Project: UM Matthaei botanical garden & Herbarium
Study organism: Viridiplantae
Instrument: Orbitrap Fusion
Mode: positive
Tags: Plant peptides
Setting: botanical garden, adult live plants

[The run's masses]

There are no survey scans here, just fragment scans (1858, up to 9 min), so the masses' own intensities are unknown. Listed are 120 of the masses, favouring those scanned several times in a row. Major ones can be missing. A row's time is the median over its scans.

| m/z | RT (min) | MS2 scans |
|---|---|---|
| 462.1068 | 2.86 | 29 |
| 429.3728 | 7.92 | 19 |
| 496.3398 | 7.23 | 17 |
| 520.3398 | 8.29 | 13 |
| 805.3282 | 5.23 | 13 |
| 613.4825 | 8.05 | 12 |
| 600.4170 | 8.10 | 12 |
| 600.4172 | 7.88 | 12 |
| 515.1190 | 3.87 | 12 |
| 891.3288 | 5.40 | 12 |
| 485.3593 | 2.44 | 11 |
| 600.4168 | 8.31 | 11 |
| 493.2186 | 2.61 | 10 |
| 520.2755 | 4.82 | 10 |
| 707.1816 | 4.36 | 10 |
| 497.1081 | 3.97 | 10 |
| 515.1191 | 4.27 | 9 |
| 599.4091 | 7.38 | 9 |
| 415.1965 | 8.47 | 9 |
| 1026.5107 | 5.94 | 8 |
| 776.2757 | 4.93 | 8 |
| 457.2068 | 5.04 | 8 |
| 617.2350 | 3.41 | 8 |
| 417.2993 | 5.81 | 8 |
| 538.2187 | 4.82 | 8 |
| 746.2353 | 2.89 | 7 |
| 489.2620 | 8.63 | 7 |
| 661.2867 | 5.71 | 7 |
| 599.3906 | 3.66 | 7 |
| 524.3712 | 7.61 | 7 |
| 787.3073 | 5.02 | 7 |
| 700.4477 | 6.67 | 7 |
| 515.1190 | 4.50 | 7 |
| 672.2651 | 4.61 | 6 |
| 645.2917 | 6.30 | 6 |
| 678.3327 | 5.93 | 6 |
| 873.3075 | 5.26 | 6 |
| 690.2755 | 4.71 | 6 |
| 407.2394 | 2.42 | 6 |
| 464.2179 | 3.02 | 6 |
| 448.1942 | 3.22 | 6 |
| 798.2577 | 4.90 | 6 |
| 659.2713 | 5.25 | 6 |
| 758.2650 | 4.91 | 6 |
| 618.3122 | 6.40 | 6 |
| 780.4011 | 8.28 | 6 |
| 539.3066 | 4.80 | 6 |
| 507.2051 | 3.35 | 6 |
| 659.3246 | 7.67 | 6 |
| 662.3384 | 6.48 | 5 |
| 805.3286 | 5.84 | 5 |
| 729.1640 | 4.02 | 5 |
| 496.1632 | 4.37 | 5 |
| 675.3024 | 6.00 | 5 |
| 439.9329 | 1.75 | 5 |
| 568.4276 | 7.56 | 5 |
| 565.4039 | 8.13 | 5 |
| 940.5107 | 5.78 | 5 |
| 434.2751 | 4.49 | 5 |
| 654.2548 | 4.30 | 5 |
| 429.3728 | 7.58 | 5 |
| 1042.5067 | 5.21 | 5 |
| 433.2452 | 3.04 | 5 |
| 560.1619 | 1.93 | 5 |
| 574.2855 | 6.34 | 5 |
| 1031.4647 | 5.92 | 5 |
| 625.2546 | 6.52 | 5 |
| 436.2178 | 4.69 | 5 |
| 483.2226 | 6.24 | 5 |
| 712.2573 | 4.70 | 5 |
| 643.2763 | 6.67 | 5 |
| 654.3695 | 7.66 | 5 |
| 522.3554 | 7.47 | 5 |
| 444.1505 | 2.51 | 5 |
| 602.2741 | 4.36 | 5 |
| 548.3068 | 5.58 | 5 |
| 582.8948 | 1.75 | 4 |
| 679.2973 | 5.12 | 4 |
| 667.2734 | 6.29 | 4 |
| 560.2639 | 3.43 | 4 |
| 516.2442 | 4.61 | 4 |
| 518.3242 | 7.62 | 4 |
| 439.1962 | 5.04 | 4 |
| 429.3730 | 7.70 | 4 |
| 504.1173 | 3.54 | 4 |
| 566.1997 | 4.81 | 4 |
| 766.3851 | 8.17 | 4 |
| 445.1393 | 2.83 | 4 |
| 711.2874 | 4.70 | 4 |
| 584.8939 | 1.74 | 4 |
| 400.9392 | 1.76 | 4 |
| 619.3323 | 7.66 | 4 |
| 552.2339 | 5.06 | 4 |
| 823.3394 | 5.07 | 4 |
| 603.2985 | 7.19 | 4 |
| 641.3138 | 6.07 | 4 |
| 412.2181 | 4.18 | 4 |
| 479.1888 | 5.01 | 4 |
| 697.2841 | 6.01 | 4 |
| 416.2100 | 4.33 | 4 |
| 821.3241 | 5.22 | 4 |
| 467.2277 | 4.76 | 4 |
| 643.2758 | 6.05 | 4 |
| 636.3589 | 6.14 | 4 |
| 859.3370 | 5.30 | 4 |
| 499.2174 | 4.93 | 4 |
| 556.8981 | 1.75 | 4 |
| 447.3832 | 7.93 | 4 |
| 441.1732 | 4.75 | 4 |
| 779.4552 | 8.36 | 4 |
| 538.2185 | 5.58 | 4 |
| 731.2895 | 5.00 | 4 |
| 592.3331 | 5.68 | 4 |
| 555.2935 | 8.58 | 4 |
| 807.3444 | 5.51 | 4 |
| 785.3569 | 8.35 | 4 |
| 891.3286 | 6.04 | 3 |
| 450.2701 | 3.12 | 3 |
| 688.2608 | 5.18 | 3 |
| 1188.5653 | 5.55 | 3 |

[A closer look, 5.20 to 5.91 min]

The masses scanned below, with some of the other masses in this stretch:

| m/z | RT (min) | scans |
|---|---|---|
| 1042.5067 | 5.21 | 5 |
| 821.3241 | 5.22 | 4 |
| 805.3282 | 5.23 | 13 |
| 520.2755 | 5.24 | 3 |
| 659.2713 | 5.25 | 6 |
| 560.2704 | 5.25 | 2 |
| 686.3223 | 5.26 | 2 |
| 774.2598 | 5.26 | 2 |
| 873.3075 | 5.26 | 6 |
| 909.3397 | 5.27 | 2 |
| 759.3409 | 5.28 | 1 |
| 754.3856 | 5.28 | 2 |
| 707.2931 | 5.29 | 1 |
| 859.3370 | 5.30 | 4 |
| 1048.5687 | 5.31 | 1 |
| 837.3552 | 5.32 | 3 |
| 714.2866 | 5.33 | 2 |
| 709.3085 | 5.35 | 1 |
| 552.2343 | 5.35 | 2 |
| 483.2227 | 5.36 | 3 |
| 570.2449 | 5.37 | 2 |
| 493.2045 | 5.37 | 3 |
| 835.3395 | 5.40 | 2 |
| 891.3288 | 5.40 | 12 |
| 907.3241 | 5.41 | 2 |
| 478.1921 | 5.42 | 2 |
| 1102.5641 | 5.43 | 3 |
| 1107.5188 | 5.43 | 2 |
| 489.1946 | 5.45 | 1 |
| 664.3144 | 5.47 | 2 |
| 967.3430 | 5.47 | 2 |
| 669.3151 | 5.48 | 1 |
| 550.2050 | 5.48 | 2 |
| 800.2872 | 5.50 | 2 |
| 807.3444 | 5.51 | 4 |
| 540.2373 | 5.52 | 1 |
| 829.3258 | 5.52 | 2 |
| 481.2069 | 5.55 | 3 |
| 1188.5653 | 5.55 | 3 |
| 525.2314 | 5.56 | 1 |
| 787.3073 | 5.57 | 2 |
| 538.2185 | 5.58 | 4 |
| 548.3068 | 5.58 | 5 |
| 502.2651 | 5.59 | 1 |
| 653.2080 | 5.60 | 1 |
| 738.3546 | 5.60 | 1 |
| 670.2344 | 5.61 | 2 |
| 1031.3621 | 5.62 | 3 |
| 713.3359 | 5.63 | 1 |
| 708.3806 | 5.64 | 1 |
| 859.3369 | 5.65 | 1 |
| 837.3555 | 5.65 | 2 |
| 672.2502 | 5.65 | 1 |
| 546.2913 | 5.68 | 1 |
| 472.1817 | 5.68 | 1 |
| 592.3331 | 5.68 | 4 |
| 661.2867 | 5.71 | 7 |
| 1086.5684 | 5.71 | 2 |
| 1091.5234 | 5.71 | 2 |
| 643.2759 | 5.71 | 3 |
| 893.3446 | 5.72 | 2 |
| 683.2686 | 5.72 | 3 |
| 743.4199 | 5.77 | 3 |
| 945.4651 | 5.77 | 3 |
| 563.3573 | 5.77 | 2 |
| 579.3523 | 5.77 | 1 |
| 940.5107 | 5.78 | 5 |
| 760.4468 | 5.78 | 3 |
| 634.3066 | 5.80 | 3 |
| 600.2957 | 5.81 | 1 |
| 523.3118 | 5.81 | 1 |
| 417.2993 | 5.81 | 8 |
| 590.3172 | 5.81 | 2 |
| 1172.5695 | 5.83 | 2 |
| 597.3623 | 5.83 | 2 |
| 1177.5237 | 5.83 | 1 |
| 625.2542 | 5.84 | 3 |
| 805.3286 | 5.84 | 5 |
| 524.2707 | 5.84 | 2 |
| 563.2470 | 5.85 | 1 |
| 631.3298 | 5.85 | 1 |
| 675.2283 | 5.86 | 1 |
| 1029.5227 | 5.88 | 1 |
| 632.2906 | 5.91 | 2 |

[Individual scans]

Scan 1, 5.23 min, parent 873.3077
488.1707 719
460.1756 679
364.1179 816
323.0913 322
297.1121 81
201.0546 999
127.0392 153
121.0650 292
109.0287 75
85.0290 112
Fragments with one fitting formula: 127.0392 C6H7O3+, 121.0650 C8H9O+, 109.0287 C6H5O2+, 85.0290 C4H5O2+. No formula scored well. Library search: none.

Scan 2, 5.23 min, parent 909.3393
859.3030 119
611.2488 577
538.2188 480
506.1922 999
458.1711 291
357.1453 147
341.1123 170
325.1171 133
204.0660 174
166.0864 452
Ion formula probably C44H53N4O17+. This ion alone may not settle the call. Confidence 0.83.
Peak formulas, by exact mass:
- 859.3030 C43H47N4O15+
- 538.2188 C28H32N3O8+
- 506.1922 C27H28N3O7+
- 458.1711 C26H24N3O5+
- 357.1453 C19H21N2O5+
- 325.1171 C15H19NO7+•
- 204.0660 C11H10NO3+
- 166.0864 C9H12NO2+

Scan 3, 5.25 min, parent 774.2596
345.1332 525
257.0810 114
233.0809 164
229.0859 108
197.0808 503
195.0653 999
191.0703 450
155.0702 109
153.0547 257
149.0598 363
Ion formula probably C37H44NO17+. Confidence 0.74.
Peak formulas, by exact mass:
- 345.1332 C19H21O6+
- 257.0810 C15H13O4+
- 233.0809 C13H13O4+
- 229.0859 C14H13O3+
- 197.0808 C10H13O4+
- 195.0653 C10H11O4+
- 191.0703 C11H11O3+
- 155.0702 C8H11O3+
- 153.0547 C8H9O3+
- 149.0598 C9H9O2+

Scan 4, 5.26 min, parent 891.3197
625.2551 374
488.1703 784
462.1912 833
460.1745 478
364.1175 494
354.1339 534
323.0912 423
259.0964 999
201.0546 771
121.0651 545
Fragments with one fitting formula: 121.0651 C8H9O+. No formula scored well. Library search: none.

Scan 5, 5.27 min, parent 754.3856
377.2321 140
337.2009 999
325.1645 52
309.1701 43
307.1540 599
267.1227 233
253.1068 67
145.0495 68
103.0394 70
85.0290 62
Formula candidates: C34H60NO17+, score 0.76. The first would be C34H56O17 as [M+NH4]+. Assuming C34H60NO17+: fragment formulas: 377.2321 C22H33O5+, 337.2009 C19H29O5+, 325.1645 C17H25O6+, 309.1701 C17H25O5+, 307.1540 C17H23O5+, 267.1227 C14H19O5+, 253.1068 C13H17O5+, 145.0495 C6H9O4+, 103.0394 C4H7O3+, 85.0290 C4H5O2+. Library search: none.

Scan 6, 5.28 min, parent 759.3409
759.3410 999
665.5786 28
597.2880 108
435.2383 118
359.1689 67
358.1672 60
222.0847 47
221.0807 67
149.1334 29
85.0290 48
Neutral losses: C6H10O5 to 597.2880. Fragments with one fitting formula: 85.0290 C4H5O2+. No formula scored well. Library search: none.

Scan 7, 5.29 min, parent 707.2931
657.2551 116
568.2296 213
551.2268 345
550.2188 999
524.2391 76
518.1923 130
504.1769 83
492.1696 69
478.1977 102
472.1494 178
Likely formula C36H42N4O11 ([M+H]+, ion C36H43N4O11+). Confidence 0.76.
Peak formulas, by exact mass:
- 657.2551 C35H37N4O9+
- 568.2296 C29H34N3O9+
- 550.2188 C29H32N3O8+
- 524.2391 C28H34N3O7+
- 518.1923 C28H28N3O7+
- 504.1769 C27H26N3O7+
- 478.1977 C26H28N3O6+
- 472.1494 C26H22N3O6+

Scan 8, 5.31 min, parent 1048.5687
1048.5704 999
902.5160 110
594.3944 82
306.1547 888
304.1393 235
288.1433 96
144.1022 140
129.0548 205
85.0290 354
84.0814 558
Ion formula probably C51H86NO21+. Confidence 0.66.
Peak formulas, by exact mass:
- 1048.5704 C51H86NO21+ (precursor)
- 306.1547 C13H24NO7+
- 304.1393 C13H22NO7+
- 144.1022 C7H14NO2+
- 129.0548 C6H9O3+
- 85.0290 C4H5O2+
- 84.0814 C5H10N+

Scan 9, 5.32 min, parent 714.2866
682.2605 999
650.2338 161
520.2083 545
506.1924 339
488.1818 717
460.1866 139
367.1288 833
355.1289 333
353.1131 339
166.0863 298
Likely formula C35H43N3O13 ([M+H]+, ion C35H44N3O13+). Confidence 0.77.
Peak formulas, by exact mass:
- 682.2605 C34H40N3O12+
- 650.2338 C33H36N3O11+
- 520.2083 C28H30N3O7+
- 506.1924 C27H28N3O7+
- 488.1818 C27H26N3O6+
- 460.1866 C26H26N3O5+
- 367.1288 C20H19N2O5+
- 355.1289 C19H19N2O5+
- 353.1131 C19H17N2O5+
- 166.0863 C9H12NO2+

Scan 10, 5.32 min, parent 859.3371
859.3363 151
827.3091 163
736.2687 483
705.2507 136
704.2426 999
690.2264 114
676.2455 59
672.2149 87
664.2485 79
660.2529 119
Ion formula probably C42H52N4NaO14+. Confidence 0.63.
Peak formulas, by exact mass:
- 859.3363 C42H52N4NaO14+ (precursor)
- 736.2687 C35H43N3NaO13+
- 704.2426 C34H39N3NaO12+
- 690.2264 C33H37N3NaO12+
- 664.2485 C32H39N3NaO11+
- 660.2529 C33H39N3NaO10+

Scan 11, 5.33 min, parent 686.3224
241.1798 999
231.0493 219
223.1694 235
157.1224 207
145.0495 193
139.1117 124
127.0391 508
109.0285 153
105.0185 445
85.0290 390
Fragments with one fitting formula: 157.1224 C9H17O2+, 145.0495 C6H9O4+, 139.1117 C9H15O+, 127.0391 C6H7O3+, 109.0285 C6H5O2+, 105.0185 C3H5O4+, 85.0290 C4H5O2+. Formula candidates: C42H44N3O6+, score 0.16. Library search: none.

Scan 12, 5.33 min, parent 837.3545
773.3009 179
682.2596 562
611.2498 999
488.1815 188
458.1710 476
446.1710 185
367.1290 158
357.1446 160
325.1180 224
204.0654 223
Ion formula probably C42H53N4O14+. Confidence 0.69.
Peak formulas, by exact mass:
- 682.2596 C34H40N3O12+
- 488.1815 C27H26N3O6+
- 458.1710 C26H24N3O5+
- 446.1710 C25H24N3O5+
- 367.1290 C20H19N2O5+
- 357.1446 C19H21N2O5+
- 325.1180 C18H17N2O4+
- 204.0654 C11H10NO3+

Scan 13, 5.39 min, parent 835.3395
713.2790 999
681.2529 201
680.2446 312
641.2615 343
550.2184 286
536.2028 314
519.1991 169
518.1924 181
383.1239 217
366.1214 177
Ion formula probably C42H51N4O14+. Confidence 0.76.
Peak formulas, by exact mass:
- 680.2446 C34H38N3O12+
- 550.2184 C29H32N3O8+
- 536.2028 C28H30N3O8+
- 519.1991 C25H31N2O10+
- 518.1924 C28H28N3O7+
- 383.1239 C20H19N2O6+
- 366.1214 C20H18N2O5+•

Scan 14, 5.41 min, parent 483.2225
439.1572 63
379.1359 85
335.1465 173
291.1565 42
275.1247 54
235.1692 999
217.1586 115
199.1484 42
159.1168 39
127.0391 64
Likely formula C24H34O10 ([M+H]+, ion C24H35O10+). Confidence 0.91. Likely class: Prenol lipids.
Peak formulas, by exact mass:
- 235.1692 C15H23O2+
- 217.1586 C15H21O+
- 199.1484 C15H19+
- 127.0391 C6H7O3+

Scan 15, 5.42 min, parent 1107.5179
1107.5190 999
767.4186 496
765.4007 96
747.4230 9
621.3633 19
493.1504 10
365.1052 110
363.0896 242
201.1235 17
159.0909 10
Tentatively Capsianoside ii, C=CC(C)(CCC=C(C)CCC=C(C)CCC=C(C)COC1OC(C)C(O)C(OC2OC(COC3OC(C)C(O)C(O)C3O)C(O)C(O)C2O)C1O)OC1OC(CO)C(O)C(O)C1OC1OC(CO)C(O)C(O)C1O or a related isomer (C50H84O25, [M+Na]+). Confidence 0.61.
Peak formulas, by exact mass:
- 1107.5190 C50H84NaO25+ (precursor)
- 767.4186 C38H64NaO14+
- 365.1052 C12H22NaO11+
- 363.0896 C12H20NaO11+

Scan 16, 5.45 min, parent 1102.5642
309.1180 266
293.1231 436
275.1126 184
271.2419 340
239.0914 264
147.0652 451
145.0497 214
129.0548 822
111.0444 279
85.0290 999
Appears at about the same time as scan 15, and the two masses fit one molecule, C50H84O25, as [M+Na]+ there and [M+NH4]+ here. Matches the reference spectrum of Capsianoside ii. Formula C50H84O25, ion [M+NH4]+, structure C=CC(C)(CCC=C(C)CCC=C(C)CCC=C(C)COC1OC(C)C(O)C(OC2OC(COC3OC(C)C(O)C(O)C3O)C(O)C(O)C2O)C1O)OC1OC(CO)C(O)C(O)C1OC1OC(CO)C(O)C(O)C1O. A positional isomer or stereoisomer could give the same spectrum.
Peak formulas, by exact mass:
- 309.1180 C12H21O9+
- 293.1231 C12H21O8+
- 275.1126 C12H19O7+
- 271.2419 C20H31+
- 239.0914 C12H15O5+
- 147.0652 C6H11O4+
- 145.0497 C6H9O4+
- 129.0548 C6H9O3+
- 111.0444 C6H7O2+
- 85.0290 C4H5O2+

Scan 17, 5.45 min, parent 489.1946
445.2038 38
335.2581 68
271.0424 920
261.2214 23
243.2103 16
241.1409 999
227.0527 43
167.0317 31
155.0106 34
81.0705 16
Ion formula probably C20H34NaO12+. Confidence 0.57.
Ranked candidates for C20H34O12 [M+Na]+:
- CCCCCCCC1(OC)OC(C(=O)OC)(C(O)(C(=O)OC)C(O)C(=O)OC)C(O)C1O 0.11
- other 0.89
Peak formulas, by exact mass:
- 271.0424 C9H12NaO8+
- 241.1409 C11H22NaO4+
- 227.0527 C8H12NaO6+

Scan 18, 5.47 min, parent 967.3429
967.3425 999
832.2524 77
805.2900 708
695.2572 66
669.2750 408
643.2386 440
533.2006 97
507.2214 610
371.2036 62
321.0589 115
Neutral losses: C6H10O5 to 805.2900, C12H20O10 to 643.2386. No formula scored well. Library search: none.

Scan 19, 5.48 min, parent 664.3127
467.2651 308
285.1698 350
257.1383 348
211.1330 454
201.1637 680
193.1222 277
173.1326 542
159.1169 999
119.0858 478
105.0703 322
Fragments with one fitting formula: 173.1326 C13H17+, 159.1169 C12H15+, 119.0858 C9H11+, 105.0703 C8H9+. Formula candidates: C37H46NO10+, score 0.25. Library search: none.

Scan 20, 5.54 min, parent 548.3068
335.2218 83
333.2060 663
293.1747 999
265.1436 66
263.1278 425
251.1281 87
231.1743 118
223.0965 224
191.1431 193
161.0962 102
Likely formula C26H42O11 ([M+NH4]+, ion C26H46NO11+). Confidence 0.86.
Peak formulas, by exact mass:
- 335.2218 C20H31O4+
- 293.1747 C17H25O4+
- 265.1436 C15H21O4+
- 263.1278 C15H19O4+
- 251.1281 C14H19O4+
- 231.1743 C16H23O+
- 223.0965 C12H15O4+
- 191.1431 C13H19O+
- 161.0962 C11H13O+

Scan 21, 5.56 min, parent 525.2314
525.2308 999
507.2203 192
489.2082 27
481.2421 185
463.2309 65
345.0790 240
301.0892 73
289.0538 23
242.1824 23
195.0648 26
Likely formula C24H38O11 ([M+Na]+, ion C24H38NaO11+). This scan alone may not settle the call. Confidence 0.90.
Peak formulas, by exact mass:
- 525.2308 C24H38NaO11+ (precursor)
- 507.2203 C24H36NaO10+
- 481.2421 C23H38NaO9+
- 463.2309 C23H36NaO8+
- 345.0790 C12H18NaO10+
- 301.0892 C11H18NaO8+
- 289.0538 C9H14NaO9+
- 195.0648 C10H11O4+

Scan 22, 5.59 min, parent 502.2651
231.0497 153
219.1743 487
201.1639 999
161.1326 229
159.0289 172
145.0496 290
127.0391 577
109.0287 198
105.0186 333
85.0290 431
Likely formula C24H36O10 ([M+NH4]+, ion C24H40NO10+). Confidence 0.97.
Peak formulas, by exact mass:
- 231.0497 C9H11O7+
- 219.1743 C15H23O+
- 201.1639 C15H21+
- 161.1326 C12H17+
- 159.0289 C6H7O5+
- 145.0496 C6H9O4+
- 127.0391 C6H7O3+
- 109.0287 C6H5O2+
- 105.0186 C3H5O4+
- 85.0290 C4H5O2+

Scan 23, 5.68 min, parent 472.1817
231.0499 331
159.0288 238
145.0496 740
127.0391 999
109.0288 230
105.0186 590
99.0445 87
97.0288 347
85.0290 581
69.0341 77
Likely formula C21H26O11 ([M+NH4]+, ion C21H30NO11+). Confidence 0.99.
Peak formulas, by exact mass:
- 231.0499 C9H11O7+
- 159.0288 C6H7O5+
- 145.0496 C6H9O4+
- 127.0391 C6H7O3+
- 109.0288 C6H5O2+
- 105.0186 C3H5O4+
- 99.0445 C5H7O2+
- 97.0288 C5H5O2+
- 85.0290 C4H5O2+
- 69.0341 C4H5O+

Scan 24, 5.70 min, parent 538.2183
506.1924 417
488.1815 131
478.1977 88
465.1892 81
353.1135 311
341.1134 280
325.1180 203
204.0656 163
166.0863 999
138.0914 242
Likely formula C28H31N3O8 ([M+H]+, ion C28H32N3O8+). Confidence 0.82.
Peak formulas, by exact mass:
- 506.1924 C27H28N3O7+
- 488.1815 C27H26N3O6+
- 478.1977 C26H28N3O6+
- 353.1135 C19H17N2O5+
- 341.1134 C18H17N2O5+
- 325.1180 C18H17N2O4+
- 204.0656 C11H10NO3+
- 166.0863 C9H12NO2+
- 138.0914 C8H12NO+

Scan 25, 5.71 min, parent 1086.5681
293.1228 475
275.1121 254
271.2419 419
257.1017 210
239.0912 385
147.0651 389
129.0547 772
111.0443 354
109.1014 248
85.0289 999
Tentatively C=CC(C)(CCC=C(C)CCC=C(C)CCC=C(C)COC1OC(COC2OC(C)C(O)C(O)C2O)C(OC2OC(C)C(O)C(O)C2O)C(O)C1O)OC1OC(CO)C(OC2OC(C)C(O)C(O)C2O)C(O)C1O or a related isomer (C50H84O24, [M+NH4]+). Confidence 0.51. Likely class: Prenol lipids.
Ranked candidates for C50H84O24 [M+NH4]+:
- C=CC(C)(CCC=C(C)CCC=C(C)CCC=C(C)COC1OC(COC2OC(C)C(O)C(O)C2O)C(OC2OC(C)C(O)C(O)C2O)C(O)C1O)OC1OC(CO)C(OC2OC(C)C(O)C(O)C2O)C(O)C1O 0.29
- other 0.71
Peak formulas, by exact mass:
- 293.1228 C12H21O8+
- 275.1121 C12H19O7+
- 271.2419 C20H31+
- 257.1017 C12H17O6+
- 239.0912 C12H15O5+
- 147.0651 C6H11O4+
- 129.0547 C6H9O3+
- 111.0443 C6H7O2+
- 109.1014 C8H13+
- 85.0289 C4H5O2+

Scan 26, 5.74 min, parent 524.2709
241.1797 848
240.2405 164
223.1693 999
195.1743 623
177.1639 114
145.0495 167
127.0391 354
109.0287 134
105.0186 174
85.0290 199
Ion formula probably C23H42NO12+. This ion alone may not settle the call. Confidence 0.74.
Peak formulas, by exact mass:
- 241.1797 C14H25O3+
- 223.1693 C14H23O2+
- 195.1743 C13H23O+
- 177.1639 C13H21+
- 145.0495 C6H9O4+
- 127.0391 C6H7O3+
- 109.0287 C6H5O2+
- 105.0186 C3H5O4+
- 85.0290 C4H5O2+

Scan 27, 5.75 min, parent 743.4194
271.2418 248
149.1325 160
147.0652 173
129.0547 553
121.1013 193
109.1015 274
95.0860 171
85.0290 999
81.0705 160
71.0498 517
Likely formula C38H62O14 ([M+H]+, ion C38H63O14+). Confidence 0.81.
Peak formulas, by exact mass:
- 271.2418 C20H31+
- 149.1325 C11H17+
- 147.0652 C6H11O4+
- 129.0547 C6H9O3+
- 121.1013 C9H13+
- 109.1015 C8H13+
- 95.0860 C7H11+
- 85.0290 C4H5O2+
- 81.0705 C6H9+
- 71.0498 C4H7O+

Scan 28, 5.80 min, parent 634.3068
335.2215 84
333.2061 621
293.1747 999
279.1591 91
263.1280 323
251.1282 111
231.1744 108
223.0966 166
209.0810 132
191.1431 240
Likely formula C29H44O14 ([M+NH4]+, ion C29H48NO14+). Confidence 0.81.
Peak formulas, by exact mass:
- 335.2215 C20H31O4+
- 333.2061 C20H29O4+
- 293.1747 C17H25O4+
- 279.1591 C16H23O4+
- 263.1280 C15H19O4+
- 251.1282 C14H19O4+
- 231.1744 C16H23O+
- 223.0966 C12H15O4+
- 209.0810 C11H13O4+
- 191.1431 C13H19O+

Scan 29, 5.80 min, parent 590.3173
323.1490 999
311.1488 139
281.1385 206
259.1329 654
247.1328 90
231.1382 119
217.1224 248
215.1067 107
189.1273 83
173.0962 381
Ion formula probably C28H48NO12+. Confidence 0.51.
Peak formulas, by exact mass:
- 323.1490 C17H23O6+
- 311.1488 C16H23O6+
- 281.1385 C15H21O5+
- 259.1329 C16H19O3+
- 247.1328 C15H19O3+
- 231.1382 C15H19O2+
- 217.1224 C14H17O2+
- 215.1067 C14H15O2+
- 189.1273 C13H17O+
- 173.0962 C12H13O+

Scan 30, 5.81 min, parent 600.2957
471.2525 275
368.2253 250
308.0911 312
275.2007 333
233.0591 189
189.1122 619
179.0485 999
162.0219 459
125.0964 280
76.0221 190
Ion formula probably C28H46N3O9S+. Confidence 0.69. Likely class: Carboxylic acids and derivatives.
Ranked candidates for C28H45N3O9S [M+H]+:
- CCC=CCC=CC(CC(=O)CCCCCCCC(=O)O)SCC(NC(=O)CCC(N)C(=O)O)C(=O)NCC(=O)O (in silico) 0.13
- other 0.87
Peak formulas, by exact mass:
- 471.2525 C23H39N2O6S+
- 368.2253 C20H34NO3S+
- 308.0911 C10H18N3O6S+
- 275.2007 C18H27O2+
- 189.1122 C9H17O4+
- 162.0219 C5H8NO3S+
- 125.0964 C8H13O+
- 76.0221 C2H6NS+

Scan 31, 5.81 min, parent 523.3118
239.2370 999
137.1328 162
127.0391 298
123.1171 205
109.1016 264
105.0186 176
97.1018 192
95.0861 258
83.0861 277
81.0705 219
Likely formula C25H46O11 ([M+H]+, ion C25H47O11+). Confidence 0.74.
Peak formulas, by exact mass:
- 239.2370 C16H31O+
- 137.1328 C10H17+
- 127.0391 C6H7O3+
- 123.1171 C9H15+
- 109.1016 C8H13+
- 105.0186 C3H5O4+
- 97.1018 C7H13+
- 95.0861 C7H11+
- 83.0861 C6H11+
- 81.0705 C6H9+

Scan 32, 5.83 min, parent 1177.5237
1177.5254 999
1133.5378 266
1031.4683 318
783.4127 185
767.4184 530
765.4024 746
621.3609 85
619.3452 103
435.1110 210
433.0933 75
Neutral losses: CO2 to 1133.5378, C6H10O4 to 1031.4683. No formula scored well. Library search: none.

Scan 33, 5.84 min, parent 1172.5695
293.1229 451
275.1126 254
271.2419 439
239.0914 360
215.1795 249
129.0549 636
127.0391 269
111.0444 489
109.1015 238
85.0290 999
Fragments with one fitting formula: 129.0549 C6H9O3+, 127.0391 C6H7O3+, 111.0444 C6H7O2+, 109.1015 C8H13+, 85.0290 C4H5O2+. No formula scored well. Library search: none.

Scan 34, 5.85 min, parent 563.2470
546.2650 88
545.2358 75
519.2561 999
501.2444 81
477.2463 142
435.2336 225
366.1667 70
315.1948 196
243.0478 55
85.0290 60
Likely formula C27H40O11 ([M+Na]+, ion C27H40NaO11+). Confidence 0.89.
Peak formulas, by exact mass:
- 545.2358 C27H38NaO10+
- 519.2561 C26H40NaO9+
- 477.2463 C24H38NaO8+
- 243.0478 C8H12NaO7+
- 85.0290 C4H5O2+

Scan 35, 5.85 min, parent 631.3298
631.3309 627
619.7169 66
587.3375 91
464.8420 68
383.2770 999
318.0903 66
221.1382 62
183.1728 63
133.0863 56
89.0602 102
Ion formula probably C29H52NaO13+. This ion alone may not settle the call. Confidence 0.63.
Peak formulas, by exact mass:
- 631.3309 C29H52NaO13+ (precursor)
- 383.2770 C20H40NaO5+
- 221.1382 C10H21O5+
- 133.0863 C6H13O3+
- 89.0602 C4H9O2+

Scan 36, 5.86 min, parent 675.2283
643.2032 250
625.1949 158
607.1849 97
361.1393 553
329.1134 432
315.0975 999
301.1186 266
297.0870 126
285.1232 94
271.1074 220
Likely formula C34H34N4O11 ([M+H]+, ion C34H35N4O11+). Confidence 0.81.
Peak formulas, by exact mass:
- 643.2032 C33H31N4O10+
- 625.1949 C33H29N4O9+
- 607.1849 C33H27N4O8+
- 361.1393 C18H21N2O6+
- 329.1134 C17H17N2O5+
- 315.0975 C16H15N2O5+
- 301.1186 C16H17N2O4+
- 297.0870 C16H13N2O4+
- 285.1232 C16H17N2O3+
- 271.1074 C15H15N2O3+

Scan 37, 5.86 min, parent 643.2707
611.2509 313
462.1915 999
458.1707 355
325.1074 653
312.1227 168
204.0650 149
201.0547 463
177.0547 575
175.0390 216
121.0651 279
Fragments with one fitting formula: 121.0651 C8H9O+. No formula scored well. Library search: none.

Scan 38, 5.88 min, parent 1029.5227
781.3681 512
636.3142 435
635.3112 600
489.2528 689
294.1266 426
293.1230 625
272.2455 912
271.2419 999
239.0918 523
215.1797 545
Tentatively Pisumsaponin I, CC1OC(OC2C(OC3C(OC4CCC5(C)C(CCC6(C)C5CC=C5C7CC(C)(C)CC(OC(=O)CC(=O)O)C7(C)CCC56C)C4(C)CO)OC(C(=O)O)C(O)C3O)OC(CO)C(O)C2O)C(O)C(O)C1O or a related isomer (C51H80O21, [M+H]+). This scan alone may not settle the call. Confidence 0.62.
Peak formulas, by exact mass:
- 636.3142 C33H48O12+•
- 635.3112 C26H51O17+
- 293.1230 C12H21O8+
- 271.2419 C20H31+
- 239.0918 C12H15O5+
- 215.1797 C16H23+

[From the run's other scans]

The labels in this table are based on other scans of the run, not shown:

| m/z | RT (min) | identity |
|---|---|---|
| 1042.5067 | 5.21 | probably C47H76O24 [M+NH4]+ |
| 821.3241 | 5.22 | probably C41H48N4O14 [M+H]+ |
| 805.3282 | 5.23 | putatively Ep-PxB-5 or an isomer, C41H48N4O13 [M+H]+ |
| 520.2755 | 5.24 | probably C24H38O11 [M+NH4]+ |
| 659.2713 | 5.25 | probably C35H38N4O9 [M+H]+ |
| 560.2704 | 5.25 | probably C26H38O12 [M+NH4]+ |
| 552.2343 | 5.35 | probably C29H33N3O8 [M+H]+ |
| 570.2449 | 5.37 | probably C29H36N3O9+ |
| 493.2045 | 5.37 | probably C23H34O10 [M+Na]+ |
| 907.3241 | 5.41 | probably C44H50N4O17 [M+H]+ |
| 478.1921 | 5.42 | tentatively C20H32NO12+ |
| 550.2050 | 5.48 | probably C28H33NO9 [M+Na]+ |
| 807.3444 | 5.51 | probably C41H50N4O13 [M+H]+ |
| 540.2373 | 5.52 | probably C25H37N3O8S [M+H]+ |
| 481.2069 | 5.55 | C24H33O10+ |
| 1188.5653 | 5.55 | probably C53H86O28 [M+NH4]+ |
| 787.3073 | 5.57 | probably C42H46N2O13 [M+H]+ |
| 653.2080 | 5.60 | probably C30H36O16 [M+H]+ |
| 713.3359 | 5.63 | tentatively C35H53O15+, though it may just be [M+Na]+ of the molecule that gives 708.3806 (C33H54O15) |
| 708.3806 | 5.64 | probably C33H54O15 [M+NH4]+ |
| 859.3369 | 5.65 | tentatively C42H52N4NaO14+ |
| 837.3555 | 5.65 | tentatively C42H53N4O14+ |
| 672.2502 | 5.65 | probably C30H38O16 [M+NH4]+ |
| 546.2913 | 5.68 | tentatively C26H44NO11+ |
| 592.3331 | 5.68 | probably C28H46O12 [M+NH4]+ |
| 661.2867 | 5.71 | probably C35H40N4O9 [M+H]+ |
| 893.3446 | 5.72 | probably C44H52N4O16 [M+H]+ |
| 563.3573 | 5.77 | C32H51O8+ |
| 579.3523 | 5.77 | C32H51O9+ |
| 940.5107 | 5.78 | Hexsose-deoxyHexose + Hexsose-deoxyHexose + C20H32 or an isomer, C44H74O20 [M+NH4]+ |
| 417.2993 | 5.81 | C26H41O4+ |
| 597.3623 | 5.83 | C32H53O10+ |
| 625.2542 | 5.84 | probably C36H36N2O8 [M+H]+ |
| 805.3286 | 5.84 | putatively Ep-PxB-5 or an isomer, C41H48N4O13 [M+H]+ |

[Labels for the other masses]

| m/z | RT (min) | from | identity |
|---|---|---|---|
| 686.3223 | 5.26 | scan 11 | unlabelled |
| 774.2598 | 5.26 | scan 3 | tentatively C37H44NO17+ |
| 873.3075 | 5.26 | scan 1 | unlabelled |
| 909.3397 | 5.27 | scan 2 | tentatively C44H53N4O17+ |
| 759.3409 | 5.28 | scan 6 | unlabelled |
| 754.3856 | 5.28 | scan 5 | unlabelled |
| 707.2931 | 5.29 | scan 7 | probably C36H42N4O11 [M+H]+ |
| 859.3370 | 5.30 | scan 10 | tentatively C42H52N4NaO14+ |
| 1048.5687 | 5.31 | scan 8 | tentatively C51H86NO21+ |
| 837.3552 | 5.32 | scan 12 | tentatively C42H53N4O14+ |
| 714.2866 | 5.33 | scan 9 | probably C35H43N3O13 [M+H]+ |
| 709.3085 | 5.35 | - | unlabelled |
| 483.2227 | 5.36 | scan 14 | probably C24H34O10 [M+H]+ |
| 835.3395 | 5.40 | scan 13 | tentatively C42H51N4O14+ |
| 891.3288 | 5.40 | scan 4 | unlabelled |
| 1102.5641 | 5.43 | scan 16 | putatively Capsianoside ii or an isomer, C50H84O25 [M+NH4]+ |
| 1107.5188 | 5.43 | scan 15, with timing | probably [M+Na]+ of the molecule that gives 1102.5641 (putatively Capsianoside ii or an isomer) |
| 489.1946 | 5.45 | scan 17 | tentatively C20H34NaO12+ |
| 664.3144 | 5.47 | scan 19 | unlabelled |
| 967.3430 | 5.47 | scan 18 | unlabelled |
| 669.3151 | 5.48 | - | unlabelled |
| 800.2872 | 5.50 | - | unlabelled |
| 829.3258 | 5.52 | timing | probably [M+Na]+ of the molecule that gives 807.3444 (C41H50N4O13) |
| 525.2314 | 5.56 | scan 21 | probably C24H38O11 [M+Na]+ |
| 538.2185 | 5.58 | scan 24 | probably C28H31N3O8 [M+H]+ |
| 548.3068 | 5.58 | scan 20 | probably C26H42O11 [M+NH4]+ |
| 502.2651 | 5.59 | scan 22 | probably C24H36O10 [M+NH4]+ |
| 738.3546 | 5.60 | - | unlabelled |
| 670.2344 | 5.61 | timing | probably [M+NH4]+ of the molecule that gives 653.2080 (C30H36O16) |
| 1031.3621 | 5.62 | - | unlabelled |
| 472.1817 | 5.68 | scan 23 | probably C21H26O11 [M+NH4]+ |
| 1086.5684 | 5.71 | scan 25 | tentatively C=CC(C)(CCC=C(C)CCC=C(C)CCC=C(C)COC1OC(COC2OC(C)C(O)C(O)C2O)C(OC2OC(C)C(O)C(O)C2O)C(O)C1O)OC1OC(CO)C(OC2OC(C)C(O)C(O)C2O)C(O)C1O or an isomer, C50H84O24 [M+NH4]+ |
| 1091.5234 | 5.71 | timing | probably [M+Na]+ of the molecule that gives 1086.5684 (C50H84O24) |
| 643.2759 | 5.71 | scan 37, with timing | probably [M+H-H2O]+ of the molecule that gives 661.2867 (C35H40N4O9) |
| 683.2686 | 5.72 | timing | probably [M+Na]+ of the molecule that gives 661.2867 (C35H40N4O9) |
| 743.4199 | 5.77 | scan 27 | probably C38H62O14 [M+H]+ |
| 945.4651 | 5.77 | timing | probably [M+Na]+ of the molecule that gives 940.5107 (C44H74O20) |
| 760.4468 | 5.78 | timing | probably [M+NH4]+ of the molecule that gives 743.4199 (C38H62O14) |
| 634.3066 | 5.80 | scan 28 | probably C29H44O14 [M+NH4]+ |
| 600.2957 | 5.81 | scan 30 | tentatively C28H46N3O9S+ |
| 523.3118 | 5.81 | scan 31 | probably C25H46O11 [M+H]+ |
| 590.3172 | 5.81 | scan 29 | tentatively C28H48NO12+ |
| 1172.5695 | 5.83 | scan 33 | unlabelled |
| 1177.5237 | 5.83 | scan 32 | unlabelled |
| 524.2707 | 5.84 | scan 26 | tentatively C23H42NO12+ |
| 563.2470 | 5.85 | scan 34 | probably C27H40O11 [M+Na]+ |
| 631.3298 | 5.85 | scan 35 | tentatively C29H52NaO13+ |
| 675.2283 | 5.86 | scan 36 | probably C34H34N4O11 [M+H]+ |
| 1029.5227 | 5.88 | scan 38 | tentatively Pisumsaponin I or an isomer, C51H80O21 [M+H]+ |
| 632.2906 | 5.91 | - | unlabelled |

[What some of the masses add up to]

- At 5.43 min, 2 masses probably come from one molecule, putatively Capsianoside ii or an isomer (C50H84O25): 1102.5641 [M+NH4]+ and 1107.5188 [M+Na]+.
- At 5.51 min, 2 masses probably come from one molecule, C41H50N4O13: 807.3444 [M+H]+ and 829.3258 [M+Na]+.
- At 5.60 min, 2 masses probably come from one molecule, C30H36O16: 653.2080 [M+H]+ and 670.2344 [M+NH4]+.
- At 5.71 min, 3 masses probably come from one molecule, C35H40N4O9: 661.2867 [M+H]+, 683.2686 [M+Na]+ and 643.2759 [M+H-H2O]+.
- At 5.71 min, 2 masses probably come from one molecule, tentatively C=CC(C)(CCC=C(C)CCC=C(C)CCC=C(C)COC1OC(COC2OC(C)C(O)C(O)C2O)C(OC2OC(C)C(O)C(O)C2O)C(O)C1O)OC1OC(CO)C(OC2OC(C)C(O)C(O)C2O)C(O)C1O or an isomer (C50H84O24): 1086.5684 [M+NH4]+ and 1091.5234 [M+Na]+.
- At 5.77 min, 2 masses probably come from one molecule, C38H62O14: 743.4199 [M+H]+ and 760.4468 [M+NH4]+.
- At 5.78 min, 2 masses probably come from one molecule, Hexsose-deoxyHexose + Hexsose-deoxyHexose + C20H32 or an isomer (C44H74O20): 940.5107 [M+NH4]+ and 945.4651 [M+Na]+.